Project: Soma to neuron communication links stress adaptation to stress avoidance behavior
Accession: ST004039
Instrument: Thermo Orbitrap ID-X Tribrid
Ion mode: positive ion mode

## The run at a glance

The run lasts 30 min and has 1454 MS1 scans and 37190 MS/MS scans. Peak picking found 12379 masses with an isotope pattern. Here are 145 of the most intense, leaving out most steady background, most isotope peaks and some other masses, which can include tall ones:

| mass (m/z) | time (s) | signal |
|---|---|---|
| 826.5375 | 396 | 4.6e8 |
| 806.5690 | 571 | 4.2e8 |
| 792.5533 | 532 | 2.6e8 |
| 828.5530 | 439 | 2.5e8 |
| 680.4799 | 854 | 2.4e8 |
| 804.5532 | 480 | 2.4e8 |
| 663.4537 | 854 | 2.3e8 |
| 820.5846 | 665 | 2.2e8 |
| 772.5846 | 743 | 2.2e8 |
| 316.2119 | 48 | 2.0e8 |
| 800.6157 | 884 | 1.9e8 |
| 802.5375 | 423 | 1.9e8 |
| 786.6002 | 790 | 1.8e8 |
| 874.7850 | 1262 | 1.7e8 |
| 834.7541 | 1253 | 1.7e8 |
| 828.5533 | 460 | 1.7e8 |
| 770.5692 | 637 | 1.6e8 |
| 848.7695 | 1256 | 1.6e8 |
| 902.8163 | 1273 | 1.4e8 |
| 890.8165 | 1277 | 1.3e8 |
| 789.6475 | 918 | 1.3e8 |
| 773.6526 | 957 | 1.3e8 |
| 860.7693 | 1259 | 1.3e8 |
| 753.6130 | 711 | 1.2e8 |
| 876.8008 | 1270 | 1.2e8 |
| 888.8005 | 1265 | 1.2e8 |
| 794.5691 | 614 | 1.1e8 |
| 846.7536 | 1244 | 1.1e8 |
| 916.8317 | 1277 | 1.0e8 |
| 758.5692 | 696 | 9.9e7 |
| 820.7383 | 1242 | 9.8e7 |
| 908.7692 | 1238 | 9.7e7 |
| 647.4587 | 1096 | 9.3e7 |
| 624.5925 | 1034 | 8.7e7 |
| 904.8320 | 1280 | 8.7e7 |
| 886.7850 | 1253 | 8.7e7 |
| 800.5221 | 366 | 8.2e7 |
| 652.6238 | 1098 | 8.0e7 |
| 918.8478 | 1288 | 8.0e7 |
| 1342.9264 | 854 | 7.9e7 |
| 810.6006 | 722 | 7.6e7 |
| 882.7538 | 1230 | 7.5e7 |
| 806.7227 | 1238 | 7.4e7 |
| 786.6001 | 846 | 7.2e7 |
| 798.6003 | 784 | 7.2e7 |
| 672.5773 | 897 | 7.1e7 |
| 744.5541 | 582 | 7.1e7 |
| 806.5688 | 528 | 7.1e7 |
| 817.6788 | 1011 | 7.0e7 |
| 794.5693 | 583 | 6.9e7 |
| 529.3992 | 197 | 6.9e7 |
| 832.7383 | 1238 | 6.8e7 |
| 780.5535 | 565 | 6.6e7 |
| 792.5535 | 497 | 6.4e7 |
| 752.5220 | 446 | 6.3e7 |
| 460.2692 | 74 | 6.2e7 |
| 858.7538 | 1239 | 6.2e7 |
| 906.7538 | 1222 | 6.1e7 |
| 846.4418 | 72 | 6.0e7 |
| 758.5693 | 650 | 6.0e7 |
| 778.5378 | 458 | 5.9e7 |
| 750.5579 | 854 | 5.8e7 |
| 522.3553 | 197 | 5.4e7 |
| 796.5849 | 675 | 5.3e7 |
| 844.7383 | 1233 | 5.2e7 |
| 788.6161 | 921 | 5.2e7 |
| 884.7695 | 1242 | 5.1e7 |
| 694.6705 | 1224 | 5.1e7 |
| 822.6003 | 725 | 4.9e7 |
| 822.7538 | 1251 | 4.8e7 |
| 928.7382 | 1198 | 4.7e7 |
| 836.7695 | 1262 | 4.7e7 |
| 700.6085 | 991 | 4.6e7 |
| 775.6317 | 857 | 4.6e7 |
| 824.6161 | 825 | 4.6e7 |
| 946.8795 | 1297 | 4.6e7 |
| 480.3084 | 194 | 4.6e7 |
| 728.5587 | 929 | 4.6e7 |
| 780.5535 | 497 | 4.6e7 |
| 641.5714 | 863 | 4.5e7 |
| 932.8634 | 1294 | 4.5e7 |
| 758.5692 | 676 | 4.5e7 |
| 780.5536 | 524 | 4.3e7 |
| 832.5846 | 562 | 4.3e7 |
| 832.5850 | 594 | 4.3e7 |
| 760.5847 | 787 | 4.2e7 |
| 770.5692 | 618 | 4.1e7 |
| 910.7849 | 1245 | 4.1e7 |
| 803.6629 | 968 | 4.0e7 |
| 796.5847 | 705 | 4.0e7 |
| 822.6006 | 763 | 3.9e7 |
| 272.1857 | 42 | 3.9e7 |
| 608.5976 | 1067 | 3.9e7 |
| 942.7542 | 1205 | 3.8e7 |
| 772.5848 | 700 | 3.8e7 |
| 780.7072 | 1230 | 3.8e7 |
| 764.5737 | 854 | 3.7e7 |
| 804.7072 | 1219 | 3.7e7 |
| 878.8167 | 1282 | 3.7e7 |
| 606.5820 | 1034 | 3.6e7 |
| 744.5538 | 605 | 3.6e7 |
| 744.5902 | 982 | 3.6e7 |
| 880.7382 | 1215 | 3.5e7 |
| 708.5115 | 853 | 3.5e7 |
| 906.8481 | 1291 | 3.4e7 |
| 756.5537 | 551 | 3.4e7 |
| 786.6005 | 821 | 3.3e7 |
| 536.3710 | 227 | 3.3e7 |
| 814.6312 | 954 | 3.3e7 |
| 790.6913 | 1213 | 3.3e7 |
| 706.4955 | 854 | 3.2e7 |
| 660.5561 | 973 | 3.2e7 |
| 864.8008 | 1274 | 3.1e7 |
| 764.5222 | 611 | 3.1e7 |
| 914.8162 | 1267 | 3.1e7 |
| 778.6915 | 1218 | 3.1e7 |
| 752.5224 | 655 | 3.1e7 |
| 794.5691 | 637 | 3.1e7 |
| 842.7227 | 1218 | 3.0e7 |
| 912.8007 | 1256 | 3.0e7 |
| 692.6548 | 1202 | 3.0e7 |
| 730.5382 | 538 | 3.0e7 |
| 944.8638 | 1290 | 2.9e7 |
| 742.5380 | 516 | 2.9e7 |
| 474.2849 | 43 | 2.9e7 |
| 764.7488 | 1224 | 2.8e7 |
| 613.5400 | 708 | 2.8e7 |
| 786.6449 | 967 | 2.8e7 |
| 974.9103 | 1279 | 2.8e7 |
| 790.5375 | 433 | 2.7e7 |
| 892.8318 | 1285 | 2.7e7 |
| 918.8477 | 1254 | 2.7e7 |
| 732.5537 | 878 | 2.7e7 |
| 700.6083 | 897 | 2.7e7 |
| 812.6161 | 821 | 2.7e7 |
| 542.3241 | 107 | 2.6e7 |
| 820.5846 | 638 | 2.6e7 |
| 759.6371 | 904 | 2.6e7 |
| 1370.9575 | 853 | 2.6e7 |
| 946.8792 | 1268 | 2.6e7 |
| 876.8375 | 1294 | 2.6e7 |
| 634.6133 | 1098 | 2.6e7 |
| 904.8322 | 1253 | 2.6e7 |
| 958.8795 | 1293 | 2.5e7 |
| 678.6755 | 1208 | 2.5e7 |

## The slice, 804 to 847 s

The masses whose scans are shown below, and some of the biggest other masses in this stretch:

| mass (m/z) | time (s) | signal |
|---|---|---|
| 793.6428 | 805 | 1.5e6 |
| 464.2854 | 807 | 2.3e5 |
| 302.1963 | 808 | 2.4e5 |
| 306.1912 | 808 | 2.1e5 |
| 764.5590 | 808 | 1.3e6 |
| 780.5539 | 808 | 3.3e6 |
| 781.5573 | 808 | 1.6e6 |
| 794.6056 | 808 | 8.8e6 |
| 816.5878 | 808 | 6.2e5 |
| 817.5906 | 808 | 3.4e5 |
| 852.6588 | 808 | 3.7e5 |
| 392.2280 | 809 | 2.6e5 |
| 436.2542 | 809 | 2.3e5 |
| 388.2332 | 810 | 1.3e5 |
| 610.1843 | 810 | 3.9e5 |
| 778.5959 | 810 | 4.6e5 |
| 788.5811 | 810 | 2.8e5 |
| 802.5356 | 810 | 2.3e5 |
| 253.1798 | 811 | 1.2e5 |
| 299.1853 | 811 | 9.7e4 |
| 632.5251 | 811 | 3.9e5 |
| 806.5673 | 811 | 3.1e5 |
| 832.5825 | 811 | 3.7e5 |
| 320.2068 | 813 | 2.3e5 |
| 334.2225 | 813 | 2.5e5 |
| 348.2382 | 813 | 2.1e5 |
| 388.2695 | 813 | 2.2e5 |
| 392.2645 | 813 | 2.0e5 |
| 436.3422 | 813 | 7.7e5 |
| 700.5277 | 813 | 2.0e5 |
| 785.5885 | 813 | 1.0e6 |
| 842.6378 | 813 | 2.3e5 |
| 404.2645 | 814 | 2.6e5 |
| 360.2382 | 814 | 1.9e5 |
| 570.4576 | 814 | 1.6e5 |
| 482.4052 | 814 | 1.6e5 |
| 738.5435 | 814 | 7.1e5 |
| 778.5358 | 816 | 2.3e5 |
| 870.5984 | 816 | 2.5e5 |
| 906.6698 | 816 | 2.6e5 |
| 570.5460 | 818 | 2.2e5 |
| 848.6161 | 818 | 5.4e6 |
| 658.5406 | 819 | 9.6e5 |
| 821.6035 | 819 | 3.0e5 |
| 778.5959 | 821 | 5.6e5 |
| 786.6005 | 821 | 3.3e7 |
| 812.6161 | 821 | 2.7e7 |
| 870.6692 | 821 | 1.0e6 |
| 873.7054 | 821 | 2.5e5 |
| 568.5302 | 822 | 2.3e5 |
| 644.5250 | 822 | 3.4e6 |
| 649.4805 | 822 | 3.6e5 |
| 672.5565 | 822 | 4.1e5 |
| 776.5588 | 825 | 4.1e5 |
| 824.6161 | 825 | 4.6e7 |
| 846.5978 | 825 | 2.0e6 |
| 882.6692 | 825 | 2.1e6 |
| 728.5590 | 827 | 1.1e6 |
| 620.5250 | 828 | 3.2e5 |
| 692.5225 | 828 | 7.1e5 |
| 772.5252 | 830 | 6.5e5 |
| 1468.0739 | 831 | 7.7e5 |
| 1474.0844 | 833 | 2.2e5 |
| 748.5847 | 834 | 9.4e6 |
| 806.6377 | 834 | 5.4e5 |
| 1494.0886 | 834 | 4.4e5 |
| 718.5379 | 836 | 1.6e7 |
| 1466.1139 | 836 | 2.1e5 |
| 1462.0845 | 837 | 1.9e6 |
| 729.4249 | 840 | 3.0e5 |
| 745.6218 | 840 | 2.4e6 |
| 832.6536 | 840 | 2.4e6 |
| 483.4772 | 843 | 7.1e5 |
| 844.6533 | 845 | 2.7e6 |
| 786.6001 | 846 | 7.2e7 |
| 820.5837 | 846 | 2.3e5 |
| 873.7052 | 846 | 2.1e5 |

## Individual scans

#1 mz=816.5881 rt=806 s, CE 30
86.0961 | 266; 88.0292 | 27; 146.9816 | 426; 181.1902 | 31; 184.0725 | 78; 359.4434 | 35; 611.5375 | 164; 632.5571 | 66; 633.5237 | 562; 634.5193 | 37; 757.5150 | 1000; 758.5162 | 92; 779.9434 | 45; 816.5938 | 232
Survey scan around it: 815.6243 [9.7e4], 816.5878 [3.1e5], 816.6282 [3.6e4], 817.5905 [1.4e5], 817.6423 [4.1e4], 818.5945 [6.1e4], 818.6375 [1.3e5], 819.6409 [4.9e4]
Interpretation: Ion C46H84NNaO7P+, likely [M+Na]+ of C46H84NO7P; structure open. Confidence 0.92.
Peak assignments: m/z 816.5938 C46H84NNaO7P+ (precursor); m/z 757.5150 C43H75NaO7P+ loss of C3H9N; m/z 633.5237 C43H69O3+; m/z 632.5571 C38H75NNaO4+ loss of C8H9O3P; m/z 146.9816 C2H5NaO4P+; m/z 86.0961 C5H12N+

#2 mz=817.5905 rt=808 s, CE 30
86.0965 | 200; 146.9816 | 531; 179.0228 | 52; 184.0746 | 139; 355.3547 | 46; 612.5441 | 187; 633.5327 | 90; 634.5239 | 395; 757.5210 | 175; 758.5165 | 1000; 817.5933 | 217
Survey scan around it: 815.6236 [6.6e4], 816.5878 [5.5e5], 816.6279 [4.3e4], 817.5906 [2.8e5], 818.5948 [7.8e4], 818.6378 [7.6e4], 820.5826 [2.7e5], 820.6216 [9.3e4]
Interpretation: Ion formula C46H84NNaO7P+; adduct and structure open. The selected precursor is its M+1 isotope peak. Confidence 0.93.

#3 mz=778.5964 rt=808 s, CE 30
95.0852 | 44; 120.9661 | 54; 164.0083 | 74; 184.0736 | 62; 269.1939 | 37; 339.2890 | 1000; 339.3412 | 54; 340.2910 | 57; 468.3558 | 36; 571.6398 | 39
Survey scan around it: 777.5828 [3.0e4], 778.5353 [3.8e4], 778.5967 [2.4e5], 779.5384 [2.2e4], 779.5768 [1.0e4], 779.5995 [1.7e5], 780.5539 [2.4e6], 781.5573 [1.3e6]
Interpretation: Ion formula probably C42H85NO9P+.
Peak assignments: m/z 339.2890 C21H39O3+; m/z 184.0736 C5H15NO4P+; m/z 95.0852 C7H11+

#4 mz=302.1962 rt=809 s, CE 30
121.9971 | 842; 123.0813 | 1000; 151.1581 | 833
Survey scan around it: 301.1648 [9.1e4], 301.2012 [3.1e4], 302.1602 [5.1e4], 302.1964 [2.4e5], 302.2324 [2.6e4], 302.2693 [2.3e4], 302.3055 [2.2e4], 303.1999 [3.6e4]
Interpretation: Ion formula probably C15H28NO5+. This scan alone may not settle the call.

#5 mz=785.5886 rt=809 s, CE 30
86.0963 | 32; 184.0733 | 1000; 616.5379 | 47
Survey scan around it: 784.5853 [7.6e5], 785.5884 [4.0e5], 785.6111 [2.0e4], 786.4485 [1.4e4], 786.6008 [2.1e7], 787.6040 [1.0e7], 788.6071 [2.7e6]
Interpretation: Ion C44H83NO8P+, likely [M+H]+ of C44H82NO8P; structure open. Confidence 0.92. Likely class: Glycerophospholipids. The selected precursor is its M+1 isotope peak.

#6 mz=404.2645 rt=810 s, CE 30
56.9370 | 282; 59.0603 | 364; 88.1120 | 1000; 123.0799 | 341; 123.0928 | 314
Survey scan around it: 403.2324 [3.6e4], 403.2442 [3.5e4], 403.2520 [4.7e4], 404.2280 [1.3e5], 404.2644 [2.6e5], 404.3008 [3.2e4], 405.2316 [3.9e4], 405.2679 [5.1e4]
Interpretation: Ion formula probably C20H38NO7+. This scan alone may not settle the call. Confidence 0.74.
Peak assignments: m/z 123.0799 C8H11O+; m/z 88.1120 C5H14N+

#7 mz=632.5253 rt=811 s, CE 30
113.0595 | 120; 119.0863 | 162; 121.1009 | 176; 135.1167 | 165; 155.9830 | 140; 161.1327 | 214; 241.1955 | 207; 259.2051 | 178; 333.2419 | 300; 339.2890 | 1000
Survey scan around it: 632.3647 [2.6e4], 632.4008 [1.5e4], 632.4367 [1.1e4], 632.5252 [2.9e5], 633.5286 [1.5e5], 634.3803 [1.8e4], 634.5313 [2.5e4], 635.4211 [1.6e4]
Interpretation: Ion formula probably C39H70NO5+.
Peak assignments: m/z 339.2890 C21H39O3+; m/z 333.2419 C21H33O3+; m/z 259.2051 C18H27O+; m/z 241.1955 C18H25+; m/z 161.1327 C12H17+; m/z 135.1167 C10H15+; m/z 121.1009 C9H13+; m/z 119.0863 C9H11+; m/z 113.0595 C6H9O2+

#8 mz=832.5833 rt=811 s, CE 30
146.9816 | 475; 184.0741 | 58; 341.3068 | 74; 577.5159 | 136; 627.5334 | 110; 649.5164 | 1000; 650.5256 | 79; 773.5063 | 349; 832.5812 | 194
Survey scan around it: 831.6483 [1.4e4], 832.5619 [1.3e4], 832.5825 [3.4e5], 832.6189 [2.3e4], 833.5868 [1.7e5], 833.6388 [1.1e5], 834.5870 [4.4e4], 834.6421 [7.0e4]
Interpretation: Ion formula C46H84NNaO8P+; adduct and structure open. Confidence 0.91. Likely class: Glycerophospholipids.
Peak assignments: m/z 832.5812 C46H84NNaO8P+ (precursor); m/z 773.5063 C43H75NaO8P+ loss of C3H9N; m/z 627.5334 C41H71O4+; m/z 577.5159 C35H70NaO4+; m/z 146.9816 C2H5NaO4P+

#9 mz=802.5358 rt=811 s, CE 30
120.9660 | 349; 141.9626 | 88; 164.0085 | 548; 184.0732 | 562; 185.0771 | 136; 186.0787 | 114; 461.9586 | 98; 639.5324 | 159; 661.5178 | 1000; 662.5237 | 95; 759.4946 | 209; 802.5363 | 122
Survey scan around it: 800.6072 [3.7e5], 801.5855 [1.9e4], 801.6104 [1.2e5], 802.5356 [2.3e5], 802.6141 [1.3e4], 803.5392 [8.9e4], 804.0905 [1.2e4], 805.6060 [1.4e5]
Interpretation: Ion formula probably C44H78NNaO8P+. Confidence 0.78. Likely class: Glycerophospholipids.
Peak assignments: m/z 802.5363 C44H78NNaO8P+ (precursor); m/z 661.5178 C40H72NO4P+•; m/z 164.0085 C2H8NNaO4P+

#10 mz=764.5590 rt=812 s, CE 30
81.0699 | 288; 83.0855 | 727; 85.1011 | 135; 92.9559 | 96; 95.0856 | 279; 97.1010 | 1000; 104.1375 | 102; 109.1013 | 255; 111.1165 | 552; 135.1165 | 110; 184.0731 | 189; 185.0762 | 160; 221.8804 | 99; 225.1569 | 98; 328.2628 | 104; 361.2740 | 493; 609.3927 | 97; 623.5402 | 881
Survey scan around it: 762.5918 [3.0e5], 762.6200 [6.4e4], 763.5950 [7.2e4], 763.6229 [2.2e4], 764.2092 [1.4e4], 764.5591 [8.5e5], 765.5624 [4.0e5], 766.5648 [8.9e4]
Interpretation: Ion formula probably C44H79NO7P+. Confidence 0.79.
Peak assignments: m/z 623.5402 C42H71O3+ loss of C2H8NO4P; m/z 361.2740 C23H37O3+; m/z 328.2628 C22H34NO+; m/z 184.0731 C5H15NO4P+; m/z 135.1165 C10H15+; m/z 111.1165 C8H15+; m/z 109.1013 C8H13+; m/z 97.1010 C7H13+; m/z 95.0856 C7H11+; m/z 85.1011 C6H13+; m/z 83.0855 C6H11+; m/z 81.0699 C6H9+

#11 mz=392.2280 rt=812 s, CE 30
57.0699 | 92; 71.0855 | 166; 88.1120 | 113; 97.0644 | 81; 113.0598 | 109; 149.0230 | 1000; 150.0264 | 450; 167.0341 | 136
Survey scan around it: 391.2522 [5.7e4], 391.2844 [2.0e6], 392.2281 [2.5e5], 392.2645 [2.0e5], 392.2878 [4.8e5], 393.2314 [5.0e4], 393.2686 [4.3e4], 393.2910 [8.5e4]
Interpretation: Ion formula probably C18H34NO8+. Another ion of the same compound would help confirm this. Confidence 0.70. The spectrum may be mixed.
Peak assignments: m/z 167.0341 C8H7O4+; m/z 149.0230 C8H5O3+; m/z 113.0598 C6H9O2+; m/z 97.0644 C6H9O+; m/z 88.1120 C5H14N+; m/z 71.0855 C5H11+; m/z 57.0699 C4H9+

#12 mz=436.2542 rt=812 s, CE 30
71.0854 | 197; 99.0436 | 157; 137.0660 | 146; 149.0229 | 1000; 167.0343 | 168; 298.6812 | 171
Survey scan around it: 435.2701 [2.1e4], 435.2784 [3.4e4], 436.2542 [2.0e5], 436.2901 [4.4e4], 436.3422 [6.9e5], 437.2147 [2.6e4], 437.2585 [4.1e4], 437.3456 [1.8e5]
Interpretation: Fragments with one fitting formula: 99.0436 C5H7O2+, 71.0854 C5H11+. The spectrum may be mixed.

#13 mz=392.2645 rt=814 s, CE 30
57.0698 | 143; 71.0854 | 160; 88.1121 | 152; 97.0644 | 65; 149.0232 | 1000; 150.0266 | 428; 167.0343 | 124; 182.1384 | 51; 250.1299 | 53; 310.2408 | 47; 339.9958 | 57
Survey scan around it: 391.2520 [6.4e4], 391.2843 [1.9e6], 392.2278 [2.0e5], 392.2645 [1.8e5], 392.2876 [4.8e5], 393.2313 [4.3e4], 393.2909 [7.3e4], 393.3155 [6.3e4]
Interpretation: Ion formula probably C19H38NO7+. Another ion of the same compound would help confirm this. Confidence 0.64. The spectrum may be mixed.
Peak assignments: m/z 167.0343 C8H7O4+; m/z 149.0232 C8H5O3+; m/z 97.0644 C6H9O+; m/z 88.1121 C5H14N+; m/z 71.0854 C5H11+; m/z 57.0698 C4H9+

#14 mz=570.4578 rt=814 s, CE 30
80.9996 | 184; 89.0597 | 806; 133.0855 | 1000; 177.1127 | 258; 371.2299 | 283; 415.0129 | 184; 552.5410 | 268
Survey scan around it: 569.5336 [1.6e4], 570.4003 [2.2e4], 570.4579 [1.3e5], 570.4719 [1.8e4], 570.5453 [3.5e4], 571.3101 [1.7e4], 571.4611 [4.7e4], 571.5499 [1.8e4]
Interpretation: Ion C29H64NO9+, likely [M+NH4]+ of C29H60O9; structure open. Confidence 0.86. Likely class: Organooxygen compounds. This scan alone may not settle the call.
Peak assignments: m/z 177.1127 C8H17O4+; m/z 133.0855 C6H13O3+; m/z 89.0597 C4H9O2+
Chance of each structure for C29H60O9 [M+NH4]+: CCCCCCCCCCCCCOCCOCCOCCOCCOCCOCCOCCOCCO: 0.29; CC(C)CCCCCCCCCCOCCOCCOCCOCCOCCOCCOCCOCCO: 0.04; CCCCCCCCCCCCOCC(C)OCCOCCOCCOCCOCCOCCOCCO: 0.03; something else: 0.64

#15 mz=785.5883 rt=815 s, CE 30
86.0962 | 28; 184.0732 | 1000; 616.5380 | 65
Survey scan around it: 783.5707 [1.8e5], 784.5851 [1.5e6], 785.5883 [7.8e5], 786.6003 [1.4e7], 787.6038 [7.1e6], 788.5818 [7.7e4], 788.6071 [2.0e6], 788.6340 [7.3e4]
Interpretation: Ion C44H83NO8P+, likely [M+H]+ of C44H82NO8P; structure open. Confidence 0.92. Likely class: Glycerophospholipids. The selected precursor is its M+1 isotope peak.

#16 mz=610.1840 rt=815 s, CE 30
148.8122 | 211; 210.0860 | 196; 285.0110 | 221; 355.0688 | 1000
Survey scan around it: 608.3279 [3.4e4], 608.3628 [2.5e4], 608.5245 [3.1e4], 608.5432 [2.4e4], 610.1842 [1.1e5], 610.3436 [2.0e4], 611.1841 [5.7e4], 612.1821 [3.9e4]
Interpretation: Likely siloxane background ion. This scan alone may not settle the call. Confidence 0.93.

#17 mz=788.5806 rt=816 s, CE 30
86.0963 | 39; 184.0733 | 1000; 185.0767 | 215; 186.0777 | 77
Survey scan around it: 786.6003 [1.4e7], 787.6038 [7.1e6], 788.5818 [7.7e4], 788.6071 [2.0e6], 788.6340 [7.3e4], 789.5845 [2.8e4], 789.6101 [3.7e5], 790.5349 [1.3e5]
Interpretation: Ion formula probably C43H83NO9P+. The spectrum may be mixed.
Peak assignments: m/z 184.0733 C5H15NO4P+

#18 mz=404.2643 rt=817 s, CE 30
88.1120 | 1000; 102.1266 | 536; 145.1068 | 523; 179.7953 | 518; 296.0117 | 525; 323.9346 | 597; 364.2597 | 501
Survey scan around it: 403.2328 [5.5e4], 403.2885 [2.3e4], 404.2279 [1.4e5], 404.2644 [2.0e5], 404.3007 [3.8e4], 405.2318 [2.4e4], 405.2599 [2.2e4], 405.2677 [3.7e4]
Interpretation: Ion formula probably C20H38NO7+. This scan alone may not settle the call. Some main peaks are unassigned, so the spectrum may be mixed.

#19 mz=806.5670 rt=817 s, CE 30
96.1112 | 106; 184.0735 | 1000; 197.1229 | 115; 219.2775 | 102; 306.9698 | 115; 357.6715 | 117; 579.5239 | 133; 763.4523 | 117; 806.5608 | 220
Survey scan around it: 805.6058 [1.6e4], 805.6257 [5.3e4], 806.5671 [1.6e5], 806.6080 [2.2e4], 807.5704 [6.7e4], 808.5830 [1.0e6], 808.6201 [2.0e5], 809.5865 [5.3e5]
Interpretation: [M+H]+ of PC 38:6, C46H80NO8P (rule-based lipid annotation).
Peak assignments: m/z 806.5608 C46H81NO8P+ (precursor); m/z 184.0735 C5H15NO4P+

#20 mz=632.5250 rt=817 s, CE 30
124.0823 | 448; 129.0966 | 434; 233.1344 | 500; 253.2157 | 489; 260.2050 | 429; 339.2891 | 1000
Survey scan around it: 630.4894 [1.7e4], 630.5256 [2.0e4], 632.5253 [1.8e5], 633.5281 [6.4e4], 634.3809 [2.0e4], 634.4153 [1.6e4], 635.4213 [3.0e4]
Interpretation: Ion formula probably C39H70NO5+.

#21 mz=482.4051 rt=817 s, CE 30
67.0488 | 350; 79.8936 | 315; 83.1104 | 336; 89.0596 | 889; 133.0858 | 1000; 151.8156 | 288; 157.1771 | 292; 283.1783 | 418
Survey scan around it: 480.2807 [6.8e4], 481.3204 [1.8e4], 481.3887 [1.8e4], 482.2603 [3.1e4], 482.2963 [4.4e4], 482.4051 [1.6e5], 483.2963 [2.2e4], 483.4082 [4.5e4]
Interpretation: Ion formula C25H56NO7+; adduct and structure open. This scan alone may not settle the call. Some main peaks are unassigned, so the spectrum may be mixed.

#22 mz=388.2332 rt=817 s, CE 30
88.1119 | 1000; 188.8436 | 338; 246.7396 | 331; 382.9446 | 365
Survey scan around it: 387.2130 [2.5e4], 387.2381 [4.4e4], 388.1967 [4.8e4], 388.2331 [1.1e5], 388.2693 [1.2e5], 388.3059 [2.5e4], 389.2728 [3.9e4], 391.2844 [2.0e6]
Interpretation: Ion formula probably C19H34NO7+. Another ion of the same compound would help confirm this. Some main peaks are unassigned, so the spectrum may be mixed. The spectrum may be mixed.

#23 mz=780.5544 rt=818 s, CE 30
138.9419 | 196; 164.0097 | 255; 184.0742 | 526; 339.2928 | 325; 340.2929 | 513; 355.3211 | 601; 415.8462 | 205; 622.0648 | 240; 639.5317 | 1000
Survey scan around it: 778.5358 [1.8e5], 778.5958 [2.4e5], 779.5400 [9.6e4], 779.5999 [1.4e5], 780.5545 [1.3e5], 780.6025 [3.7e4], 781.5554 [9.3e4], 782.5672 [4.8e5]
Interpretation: Ion formula probably C44H79NO8P+.

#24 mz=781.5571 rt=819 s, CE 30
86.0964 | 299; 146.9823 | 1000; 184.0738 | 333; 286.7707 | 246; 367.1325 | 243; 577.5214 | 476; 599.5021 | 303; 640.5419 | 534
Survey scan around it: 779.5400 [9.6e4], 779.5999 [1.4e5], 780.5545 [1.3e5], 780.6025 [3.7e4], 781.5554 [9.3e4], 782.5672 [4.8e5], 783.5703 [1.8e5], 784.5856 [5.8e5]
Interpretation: Ion formula probably C44H79NO8P+. The selected precursor is its M+1 isotope peak. Confidence 0.82.

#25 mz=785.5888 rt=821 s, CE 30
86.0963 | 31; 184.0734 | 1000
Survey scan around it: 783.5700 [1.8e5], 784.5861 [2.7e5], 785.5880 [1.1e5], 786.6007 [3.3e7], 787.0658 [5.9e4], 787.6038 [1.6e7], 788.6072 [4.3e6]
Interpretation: Ion formula C44H83NO8P+; adduct and structure open. Confidence 0.97. Likely class: Glycerophospholipids. The selected precursor is its M+1 isotope peak.

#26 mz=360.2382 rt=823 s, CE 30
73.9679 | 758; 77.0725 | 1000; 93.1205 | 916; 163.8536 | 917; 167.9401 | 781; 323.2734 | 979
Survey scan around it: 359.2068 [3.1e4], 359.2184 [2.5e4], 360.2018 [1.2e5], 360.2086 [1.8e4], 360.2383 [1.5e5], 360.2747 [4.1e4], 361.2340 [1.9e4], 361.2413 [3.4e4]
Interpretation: Ion formula probably C18H34NO6+. This scan alone may not settle the call. Some main peaks are unassigned, so the spectrum may be mixed. The spectrum may be mixed.

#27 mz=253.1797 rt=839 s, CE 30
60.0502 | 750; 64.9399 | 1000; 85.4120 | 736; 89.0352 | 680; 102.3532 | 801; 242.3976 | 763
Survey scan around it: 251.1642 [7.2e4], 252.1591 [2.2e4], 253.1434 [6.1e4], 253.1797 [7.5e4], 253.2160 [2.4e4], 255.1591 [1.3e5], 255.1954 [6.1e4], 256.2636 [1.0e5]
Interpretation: Ion formula probably C15H25O3+. This scan alone may not settle the call. Some main peaks are unassigned, so the spectrum may be mixed. The spectrum may be mixed.

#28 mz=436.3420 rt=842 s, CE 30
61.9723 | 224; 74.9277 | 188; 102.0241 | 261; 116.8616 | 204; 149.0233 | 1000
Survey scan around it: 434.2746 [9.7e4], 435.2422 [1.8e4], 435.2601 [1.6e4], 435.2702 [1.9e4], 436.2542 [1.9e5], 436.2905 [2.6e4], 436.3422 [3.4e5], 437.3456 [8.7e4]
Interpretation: Ion formula probably C26H46NO4+. Confidence 0.90. Likely class: Benzene and substituted derivatives.
Peak assignments: m/z 149.0233 C8H5O3+

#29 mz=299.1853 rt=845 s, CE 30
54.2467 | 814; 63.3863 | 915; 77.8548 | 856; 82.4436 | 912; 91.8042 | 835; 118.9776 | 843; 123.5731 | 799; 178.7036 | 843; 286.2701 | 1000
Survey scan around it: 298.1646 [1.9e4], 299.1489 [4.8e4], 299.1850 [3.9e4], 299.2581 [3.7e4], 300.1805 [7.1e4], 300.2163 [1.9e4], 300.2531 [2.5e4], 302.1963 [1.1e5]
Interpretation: Ion formula probably C16H27O5+. Another ion of the same compound would help confirm this. Some main peaks are unassigned, so the spectrum may be mixed. The spectrum may be mixed.

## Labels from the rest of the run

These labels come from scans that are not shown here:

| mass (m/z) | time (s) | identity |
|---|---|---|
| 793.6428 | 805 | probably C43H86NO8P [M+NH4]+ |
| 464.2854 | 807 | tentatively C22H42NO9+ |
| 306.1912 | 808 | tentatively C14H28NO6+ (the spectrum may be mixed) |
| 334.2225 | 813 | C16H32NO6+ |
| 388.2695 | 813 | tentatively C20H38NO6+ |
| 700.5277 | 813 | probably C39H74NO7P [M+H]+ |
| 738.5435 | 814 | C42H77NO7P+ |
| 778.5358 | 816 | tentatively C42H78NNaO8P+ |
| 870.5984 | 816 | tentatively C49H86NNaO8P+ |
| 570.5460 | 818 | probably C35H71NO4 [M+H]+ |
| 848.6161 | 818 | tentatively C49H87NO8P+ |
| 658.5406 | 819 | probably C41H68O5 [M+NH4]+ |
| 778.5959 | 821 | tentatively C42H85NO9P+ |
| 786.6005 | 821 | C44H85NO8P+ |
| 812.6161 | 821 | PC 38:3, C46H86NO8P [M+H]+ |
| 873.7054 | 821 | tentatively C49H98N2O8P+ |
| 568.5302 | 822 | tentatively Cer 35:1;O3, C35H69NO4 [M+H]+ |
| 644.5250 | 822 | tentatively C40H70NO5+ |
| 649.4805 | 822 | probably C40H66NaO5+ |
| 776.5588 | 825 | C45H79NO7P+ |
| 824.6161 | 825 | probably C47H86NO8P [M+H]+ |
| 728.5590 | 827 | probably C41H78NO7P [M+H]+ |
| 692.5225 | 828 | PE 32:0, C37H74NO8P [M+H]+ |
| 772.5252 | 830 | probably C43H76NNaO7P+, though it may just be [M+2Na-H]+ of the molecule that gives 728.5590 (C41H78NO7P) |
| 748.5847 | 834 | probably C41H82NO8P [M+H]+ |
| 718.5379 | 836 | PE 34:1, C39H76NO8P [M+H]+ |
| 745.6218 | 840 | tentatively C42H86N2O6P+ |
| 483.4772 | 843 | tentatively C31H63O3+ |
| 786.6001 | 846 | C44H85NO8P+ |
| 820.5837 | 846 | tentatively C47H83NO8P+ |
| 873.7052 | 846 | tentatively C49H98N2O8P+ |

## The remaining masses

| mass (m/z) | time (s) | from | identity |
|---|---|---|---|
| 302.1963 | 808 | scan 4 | tentatively C15H28NO5+ |
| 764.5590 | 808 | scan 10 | tentatively C44H79NO7P+ |
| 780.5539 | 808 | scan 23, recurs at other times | tentatively C44H79NO8P+ (perhaps background, or a peak's tail) |
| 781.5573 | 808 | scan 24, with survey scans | probably an isotope peak of 780.5539 |
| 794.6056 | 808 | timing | probably [M+H]+ of the molecule that gives 816.5878 (C46H84NO7P) |
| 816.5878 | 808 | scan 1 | probably C46H84NO7P [M+Na]+ |
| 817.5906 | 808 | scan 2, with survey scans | probably an isotope peak of 816.5878 |
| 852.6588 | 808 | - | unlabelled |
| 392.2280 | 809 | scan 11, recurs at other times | tentatively C18H34NO8+ (the spectrum may be mixed) (perhaps background, or a peak's tail) |
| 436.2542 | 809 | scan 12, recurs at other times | unlabelled (perhaps background, or a peak's tail) |
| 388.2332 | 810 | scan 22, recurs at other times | tentatively C19H34NO7+ (the spectrum may be mixed) (perhaps background, or a peak's tail) |
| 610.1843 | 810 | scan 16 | probably a siloxane background ion |
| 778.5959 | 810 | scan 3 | tentatively C42H85NO9P+ |
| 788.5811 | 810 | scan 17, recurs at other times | tentatively C43H83NO9P+ (the spectrum may be mixed) (perhaps background, or a peak's tail) |
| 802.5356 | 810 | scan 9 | tentatively C44H78NNaO8P+ |
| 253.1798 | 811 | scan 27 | tentatively C15H25O3+ (the spectrum may be mixed) |
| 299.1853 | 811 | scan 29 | tentatively C16H27O5+ (the spectrum may be mixed) |
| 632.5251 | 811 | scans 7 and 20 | tentatively C39H70NO5+ |
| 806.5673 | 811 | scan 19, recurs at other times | PC 38:6, C46H80NO8P [M+H]+ (perhaps background, or a peak's tail) |
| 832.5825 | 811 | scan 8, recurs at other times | C46H84NNaO8P+ (perhaps background, or a peak's tail) |
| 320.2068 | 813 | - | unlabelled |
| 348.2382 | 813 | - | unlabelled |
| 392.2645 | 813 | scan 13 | tentatively C19H38NO7+ (the spectrum may be mixed) |
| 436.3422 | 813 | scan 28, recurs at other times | tentatively C26H46NO4+ (perhaps background, or a peak's tail) |
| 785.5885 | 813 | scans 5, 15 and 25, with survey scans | probably an isotope peak of 784.5852 |
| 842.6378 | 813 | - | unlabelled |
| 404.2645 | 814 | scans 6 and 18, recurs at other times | tentatively C20H38NO7+ (perhaps background, or a peak's tail) |
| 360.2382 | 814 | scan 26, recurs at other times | tentatively C18H34NO6+ (the spectrum may be mixed) (perhaps background, or a peak's tail) |
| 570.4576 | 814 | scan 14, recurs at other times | probably C29H60O9 [M+NH4]+ (perhaps background, or a peak's tail) |
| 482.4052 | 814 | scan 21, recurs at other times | probably C25H56NO7+ (the spectrum may be mixed) (perhaps background, or a peak's tail) |
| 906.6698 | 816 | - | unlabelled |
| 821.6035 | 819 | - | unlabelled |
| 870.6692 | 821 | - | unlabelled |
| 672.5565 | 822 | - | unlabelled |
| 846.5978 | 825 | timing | probably [M+Na]+ of the molecule that gives 824.6161 (C47H86NO8P) |
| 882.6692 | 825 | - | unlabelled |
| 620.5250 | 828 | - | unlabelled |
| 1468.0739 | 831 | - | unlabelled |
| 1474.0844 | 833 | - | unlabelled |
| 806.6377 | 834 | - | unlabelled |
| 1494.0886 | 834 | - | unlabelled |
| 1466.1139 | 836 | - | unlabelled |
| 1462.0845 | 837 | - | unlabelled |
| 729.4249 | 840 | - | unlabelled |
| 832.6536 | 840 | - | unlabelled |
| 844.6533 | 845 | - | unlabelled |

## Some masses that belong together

- At 808 s, 2 masses probably come from one molecule, C46H84NO7P: 816.5878 [M+Na]+ and 794.6056 [M+H]+.
- At 825 s, 2 masses probably come from one molecule, C47H86NO8P: 824.6161 [M+H]+ and 846.5978 [M+Na]+.